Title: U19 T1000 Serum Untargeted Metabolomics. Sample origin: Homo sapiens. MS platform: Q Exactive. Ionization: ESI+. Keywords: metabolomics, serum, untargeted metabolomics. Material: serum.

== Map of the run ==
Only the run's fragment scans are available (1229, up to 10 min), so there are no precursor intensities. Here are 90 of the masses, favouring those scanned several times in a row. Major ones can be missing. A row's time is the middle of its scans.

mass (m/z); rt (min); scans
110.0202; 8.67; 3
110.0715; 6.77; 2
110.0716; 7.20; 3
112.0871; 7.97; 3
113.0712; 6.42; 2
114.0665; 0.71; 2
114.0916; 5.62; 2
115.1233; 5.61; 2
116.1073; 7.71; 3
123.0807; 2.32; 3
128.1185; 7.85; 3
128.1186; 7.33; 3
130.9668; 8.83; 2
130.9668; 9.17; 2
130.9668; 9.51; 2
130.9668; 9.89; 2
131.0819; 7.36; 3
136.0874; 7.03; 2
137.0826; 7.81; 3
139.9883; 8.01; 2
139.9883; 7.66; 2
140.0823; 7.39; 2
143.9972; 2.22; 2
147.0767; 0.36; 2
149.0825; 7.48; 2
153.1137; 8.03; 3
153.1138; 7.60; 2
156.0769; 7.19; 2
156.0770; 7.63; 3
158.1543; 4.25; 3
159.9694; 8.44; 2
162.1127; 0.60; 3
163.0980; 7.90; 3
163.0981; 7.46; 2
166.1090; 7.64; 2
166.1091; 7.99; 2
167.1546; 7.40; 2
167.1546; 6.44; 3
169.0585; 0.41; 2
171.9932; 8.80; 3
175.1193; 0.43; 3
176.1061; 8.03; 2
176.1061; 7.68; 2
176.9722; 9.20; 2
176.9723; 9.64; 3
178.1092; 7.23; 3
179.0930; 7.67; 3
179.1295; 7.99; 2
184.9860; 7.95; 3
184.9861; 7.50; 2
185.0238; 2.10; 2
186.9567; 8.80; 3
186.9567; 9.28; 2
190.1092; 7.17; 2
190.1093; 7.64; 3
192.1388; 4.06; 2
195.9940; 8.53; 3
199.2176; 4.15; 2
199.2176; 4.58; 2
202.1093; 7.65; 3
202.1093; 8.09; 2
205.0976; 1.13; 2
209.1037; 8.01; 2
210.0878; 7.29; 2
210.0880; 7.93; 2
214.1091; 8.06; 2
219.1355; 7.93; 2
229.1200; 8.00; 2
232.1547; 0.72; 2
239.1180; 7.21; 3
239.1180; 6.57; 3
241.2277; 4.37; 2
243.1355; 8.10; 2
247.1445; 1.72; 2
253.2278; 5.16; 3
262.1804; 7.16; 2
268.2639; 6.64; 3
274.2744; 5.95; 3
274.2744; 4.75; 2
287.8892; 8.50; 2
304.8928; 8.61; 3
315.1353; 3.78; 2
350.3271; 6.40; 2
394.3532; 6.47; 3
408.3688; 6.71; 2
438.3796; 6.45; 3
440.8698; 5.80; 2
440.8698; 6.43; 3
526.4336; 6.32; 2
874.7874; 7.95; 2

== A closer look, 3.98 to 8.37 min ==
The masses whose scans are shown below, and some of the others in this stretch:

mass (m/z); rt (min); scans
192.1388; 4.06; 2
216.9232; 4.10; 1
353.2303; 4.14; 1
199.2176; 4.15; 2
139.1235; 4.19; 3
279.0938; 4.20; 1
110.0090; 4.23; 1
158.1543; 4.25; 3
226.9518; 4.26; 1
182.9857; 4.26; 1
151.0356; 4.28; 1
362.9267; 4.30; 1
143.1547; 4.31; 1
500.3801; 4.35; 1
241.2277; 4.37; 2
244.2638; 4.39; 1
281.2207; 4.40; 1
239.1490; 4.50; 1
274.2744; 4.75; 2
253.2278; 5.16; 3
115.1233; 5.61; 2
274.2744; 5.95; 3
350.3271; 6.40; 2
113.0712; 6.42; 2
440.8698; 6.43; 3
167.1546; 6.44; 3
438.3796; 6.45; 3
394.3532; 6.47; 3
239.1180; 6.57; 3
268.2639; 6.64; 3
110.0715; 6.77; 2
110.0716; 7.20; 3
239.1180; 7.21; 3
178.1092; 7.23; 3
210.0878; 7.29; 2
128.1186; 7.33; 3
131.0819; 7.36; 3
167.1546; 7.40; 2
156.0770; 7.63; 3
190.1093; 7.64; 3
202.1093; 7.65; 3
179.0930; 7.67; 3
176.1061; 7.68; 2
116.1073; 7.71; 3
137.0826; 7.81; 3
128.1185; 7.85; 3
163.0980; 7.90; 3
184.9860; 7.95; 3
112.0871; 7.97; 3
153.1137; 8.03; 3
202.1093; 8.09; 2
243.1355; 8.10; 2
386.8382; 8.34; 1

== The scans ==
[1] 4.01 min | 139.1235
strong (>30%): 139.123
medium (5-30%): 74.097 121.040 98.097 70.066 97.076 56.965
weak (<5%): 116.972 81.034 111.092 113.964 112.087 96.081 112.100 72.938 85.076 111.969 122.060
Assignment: Ion formula probably C8H15N2+. The call may need more than this one scan.
Peak assignments:
  m/z 139.123 precursor
  m/z 111.092 C6H11N2+ loss of C2H4
  m/z 98.097 C6H12N+ loss of C2H3N
  m/z 97.076 C5H9N2+ loss of C3H6
  m/z 96.081 C6H10N+ loss of C2H5N
  m/z 85.076 C4H9N2+ loss of C4H6
  m/z 74.097 C4H12N+ loss of C4H3N
  m/z 70.066 C4H8N+ loss of C4H7N

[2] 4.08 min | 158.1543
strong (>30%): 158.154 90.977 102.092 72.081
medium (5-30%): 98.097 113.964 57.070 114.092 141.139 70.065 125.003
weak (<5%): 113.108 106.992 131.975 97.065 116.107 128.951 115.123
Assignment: Likely formula C9H19NO ([M+H]+, ion C9H20NO+).
Peak assignments:
  m/z 158.154 precursor
  m/z 116.107 C6H14NO+ loss of C3H6
  m/z 114.092 C6H12NO+ loss of C3H8
  m/z 102.092 C5H12NO+ loss of C4H8
  m/z 98.097 C6H12N+ loss of C3H8O
  m/z 72.081 C4H10N+ loss of C5H10O
  m/z 70.065 C4H8N+ loss of C5H12O
  m/z 57.070 C4H9+ loss of C5H11NO
Candidates for C9H19NO [M+H]+, with the chance of each:
  N-(2-methylpropyl)pentanamide, CCCCC(=O)NCC(C)C: 0.11
  3-methyl-N-(2-methylpropyl)butanamide, CC(C)CNC(=O)CC(C)C: 0.08
  N,N-dibutylformamide, CCCCN(C=O)CCCC: 0.04
  none of these: 0.77

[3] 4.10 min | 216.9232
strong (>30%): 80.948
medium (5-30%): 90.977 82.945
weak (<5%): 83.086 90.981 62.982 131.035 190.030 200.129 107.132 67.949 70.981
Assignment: Probably not a sample metabolite as such: salt cluster ion, C2O2ClF3Na3+.

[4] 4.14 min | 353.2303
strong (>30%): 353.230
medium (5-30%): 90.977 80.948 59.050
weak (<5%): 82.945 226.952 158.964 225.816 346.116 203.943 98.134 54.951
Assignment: Ion formula probably C18H34NaO5+. This scan alone may not settle the call.

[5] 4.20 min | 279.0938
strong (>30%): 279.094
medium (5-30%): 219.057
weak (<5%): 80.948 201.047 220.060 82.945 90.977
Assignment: Ion formula probably C18H16OP+.

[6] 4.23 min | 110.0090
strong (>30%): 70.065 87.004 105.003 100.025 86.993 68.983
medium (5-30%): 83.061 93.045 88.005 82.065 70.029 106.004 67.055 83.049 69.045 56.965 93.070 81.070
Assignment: Probably not a sample metabolite as such: magnesium adduct ion, MgC3H4NO2+.

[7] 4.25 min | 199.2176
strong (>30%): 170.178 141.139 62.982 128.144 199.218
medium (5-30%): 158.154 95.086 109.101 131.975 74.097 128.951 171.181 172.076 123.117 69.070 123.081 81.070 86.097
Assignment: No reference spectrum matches. No confident formula. Low-mass fragments fit 141.139 C8H17N2+, 128.144 C8H18N+, 86.097 C5H12N+, 74.097 C4H12N+, 69.070 C5H9+.

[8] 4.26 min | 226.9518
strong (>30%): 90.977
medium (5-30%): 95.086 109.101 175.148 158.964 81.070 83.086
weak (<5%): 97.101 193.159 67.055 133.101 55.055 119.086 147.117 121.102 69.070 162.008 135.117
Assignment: Reads as salt cluster ion.

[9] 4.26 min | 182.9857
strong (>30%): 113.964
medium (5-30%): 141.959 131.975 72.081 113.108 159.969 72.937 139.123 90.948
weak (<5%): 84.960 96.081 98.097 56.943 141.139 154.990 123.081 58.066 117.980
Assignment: Reads as inorganic or metal-containing ion.

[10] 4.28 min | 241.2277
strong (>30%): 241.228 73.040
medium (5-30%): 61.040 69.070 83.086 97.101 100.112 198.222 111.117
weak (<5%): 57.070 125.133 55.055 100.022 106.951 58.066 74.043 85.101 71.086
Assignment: Likely formula C14H28N2O ([M+H]+, ion C14H29N2O+).
Peak assignments:
  m/z 241.228 precursor
  m/z 198.222 C13H28N+ loss of HNCO
  m/z 125.133 C9H17+ loss of C5H12N2O
  m/z 111.117 C8H15+ loss of C6H14N2O
  m/z 100.112 C6H14N+ loss of C8H15NO
  m/z 97.101 C7H13+ loss of C7H16N2O
  m/z 83.086 C6H11+ loss of C8H18N2O
  m/z 73.040 C2H5N2O+ loss of C12H24
  m/z 69.070 C5H9+ loss of C9H20N2O
  m/z 57.070 C4H9+ loss of C10H20N2O
  m/z 55.055 C4H7+ loss of C10H22N2O
Candidates for C14H28N2O [M+H]+, with the chance of each:
  4-undecylimidazolidin-2-one, CCCCCCCCCCCC1CNC(=O)N1: 0.08
  5,5-dipentyl-1,3-diazinan-2-one, CCCCCC1(CCCCC)CNC(=O)NC1: 0.07
  4,5,6-tri(propan-2-yl)-1,3-diazepan-2-one, CC(C)C1CNC(=O)NC(C(C)C)C1C(C)C: 0.04
  CCCCCC1(CCCCC)CCNC(=O)N1 (in silico): 0.03
  none of these: 0.78

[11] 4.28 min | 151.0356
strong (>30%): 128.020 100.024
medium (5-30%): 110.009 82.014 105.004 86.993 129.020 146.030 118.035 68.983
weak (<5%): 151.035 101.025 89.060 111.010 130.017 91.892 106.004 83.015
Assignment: Probably not a sample metabolite as such: magnesium adduct ion, MgC5H7N2O2+.

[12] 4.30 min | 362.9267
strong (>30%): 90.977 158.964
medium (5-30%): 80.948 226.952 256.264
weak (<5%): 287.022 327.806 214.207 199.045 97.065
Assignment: Reads as salt cluster ion.

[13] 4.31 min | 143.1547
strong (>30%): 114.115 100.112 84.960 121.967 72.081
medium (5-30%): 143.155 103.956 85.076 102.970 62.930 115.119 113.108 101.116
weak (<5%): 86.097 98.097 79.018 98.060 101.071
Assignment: Likely formula C8H18N2 ([M+H]+, ion C8H19N2+).
Peak assignments:
  m/z 143.155 precursor
  m/z 113.108 C6H13N2+ loss of C2H6
  m/z 100.112 C6H14N+ loss of C2H5N
  m/z 98.097 C6H12N+ loss of C2H7N
  m/z 86.097 C5H12N+ loss of C3H7N
  m/z 85.076 C4H9N2+ loss of C4H10
  m/z 72.081 C4H10N+ loss of C4H9N

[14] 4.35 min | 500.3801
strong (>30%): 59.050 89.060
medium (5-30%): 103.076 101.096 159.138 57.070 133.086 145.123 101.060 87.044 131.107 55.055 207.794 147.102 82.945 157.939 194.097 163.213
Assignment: Tentatively CCCCOCCOCCOCCOCCOCCOCCOCCOCCOCCCC or a related isomer (C24H50O9, [M+NH4]+). Likely class: Organooxygen compounds.
Peak assignments:
  m/z 159.138 C9H19O2+
  m/z 147.102 C7H15O3+
  m/z 145.123 C8H17O2+
  m/z 133.086 C6H13O3+
  m/z 131.107 C7H15O2+
  m/z 103.076 C5H11O2+
  m/z 101.096 C6H13O+
  m/z 101.060 C5H9O2+
  m/z 89.060 C4H9O2+
  m/z 87.044 C4H7O2+
  m/z 59.050 C3H7O+
  m/z 57.070 C4H9+
  m/z 55.055 C4H7+
Candidates for C24H50O9 [M+NH4]+, with the chance of each:
  CCCCOCCOCCOCCOCCOCCOCCOCCOCCOCCCC: 0.28
  CCCCOCCOCCOCC(C)OCC(C)OCC(C)OCC(C)OCCOCCO (in silico): 0.03
  none of these: 0.69

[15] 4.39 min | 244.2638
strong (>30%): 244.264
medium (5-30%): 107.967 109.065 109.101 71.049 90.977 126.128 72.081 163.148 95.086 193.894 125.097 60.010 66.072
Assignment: Likely formula C15H33NO ([M+H]+, ion C15H34NO+).

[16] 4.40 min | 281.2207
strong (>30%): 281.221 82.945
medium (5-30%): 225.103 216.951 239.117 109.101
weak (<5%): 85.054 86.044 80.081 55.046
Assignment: The ion is C14H30N2NaO2+. Another ion of the same compound would help confirm this.

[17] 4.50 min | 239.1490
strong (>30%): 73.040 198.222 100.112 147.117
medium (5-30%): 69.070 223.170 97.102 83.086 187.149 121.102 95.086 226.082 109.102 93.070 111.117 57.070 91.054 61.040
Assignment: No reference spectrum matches. No confident formula. Low-mass fragments fit 109.102 C8H13+, 100.112 C6H14N+, 73.040 C2H5N2O+, 57.070 C4H9+.

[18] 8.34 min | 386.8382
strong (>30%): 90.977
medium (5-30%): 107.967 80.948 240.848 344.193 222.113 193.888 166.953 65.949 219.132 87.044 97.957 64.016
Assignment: Reads as inorganic or metal-containing ion.

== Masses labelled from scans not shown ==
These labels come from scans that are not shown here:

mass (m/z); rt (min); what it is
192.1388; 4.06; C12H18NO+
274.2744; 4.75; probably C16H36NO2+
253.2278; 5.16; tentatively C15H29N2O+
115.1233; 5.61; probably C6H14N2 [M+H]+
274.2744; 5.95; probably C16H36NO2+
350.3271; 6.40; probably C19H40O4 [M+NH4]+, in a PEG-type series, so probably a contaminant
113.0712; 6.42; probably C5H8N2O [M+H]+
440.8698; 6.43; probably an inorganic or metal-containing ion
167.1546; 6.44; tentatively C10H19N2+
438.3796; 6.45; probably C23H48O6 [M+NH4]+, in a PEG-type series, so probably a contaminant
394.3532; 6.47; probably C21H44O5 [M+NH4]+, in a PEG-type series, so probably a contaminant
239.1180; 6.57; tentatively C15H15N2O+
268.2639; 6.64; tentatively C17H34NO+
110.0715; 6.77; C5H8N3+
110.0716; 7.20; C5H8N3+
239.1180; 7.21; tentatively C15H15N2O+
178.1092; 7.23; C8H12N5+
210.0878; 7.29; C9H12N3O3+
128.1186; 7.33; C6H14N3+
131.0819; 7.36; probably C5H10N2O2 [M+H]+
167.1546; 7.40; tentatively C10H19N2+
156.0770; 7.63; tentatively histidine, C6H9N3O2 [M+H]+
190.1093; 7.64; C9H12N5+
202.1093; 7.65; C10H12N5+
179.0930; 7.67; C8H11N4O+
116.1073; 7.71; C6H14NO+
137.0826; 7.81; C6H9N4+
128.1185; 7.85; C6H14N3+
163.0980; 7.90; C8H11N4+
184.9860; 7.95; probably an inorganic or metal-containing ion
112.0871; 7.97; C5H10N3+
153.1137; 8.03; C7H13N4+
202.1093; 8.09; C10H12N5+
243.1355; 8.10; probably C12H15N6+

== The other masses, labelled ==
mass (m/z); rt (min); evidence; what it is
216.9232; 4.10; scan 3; probably a salt cluster ion
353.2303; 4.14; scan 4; tentatively C18H34NaO5+
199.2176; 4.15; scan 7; unlabelled
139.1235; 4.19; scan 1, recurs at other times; tentatively C8H15N2+ (perhaps background, or a peak's tail)
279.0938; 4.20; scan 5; tentatively C18H16OP+
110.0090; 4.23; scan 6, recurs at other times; probably a magnesium adduct ion (perhaps background, or a peak's tail)
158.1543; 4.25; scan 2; probably C9H19NO [M+H]+
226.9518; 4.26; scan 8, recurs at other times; probably a salt cluster ion (perhaps background, or a peak's tail)
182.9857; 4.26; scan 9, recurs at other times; probably an inorganic or metal-containing ion (perhaps background, or a peak's tail)
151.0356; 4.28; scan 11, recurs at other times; probably a magnesium adduct ion (perhaps background, or a peak's tail)
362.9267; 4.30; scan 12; probably a salt cluster ion
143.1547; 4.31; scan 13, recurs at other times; probably C8H18N2 [M+H]+ (perhaps background, or a peak's tail)
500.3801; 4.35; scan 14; tentatively CCCCOCCOCCOCCOCCOCCOCCOCCOCCOCCCC or an isomer, C24H50O9 [M+NH4]+, usually a lab contaminant
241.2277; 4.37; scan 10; probably C14H28N2O [M+H]+
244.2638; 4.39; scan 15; probably C15H33NO [M+H]+
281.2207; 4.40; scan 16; probably C14H30N2NaO2+
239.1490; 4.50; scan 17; unlabelled
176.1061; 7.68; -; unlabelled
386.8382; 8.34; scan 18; probably an inorganic or metal-containing ion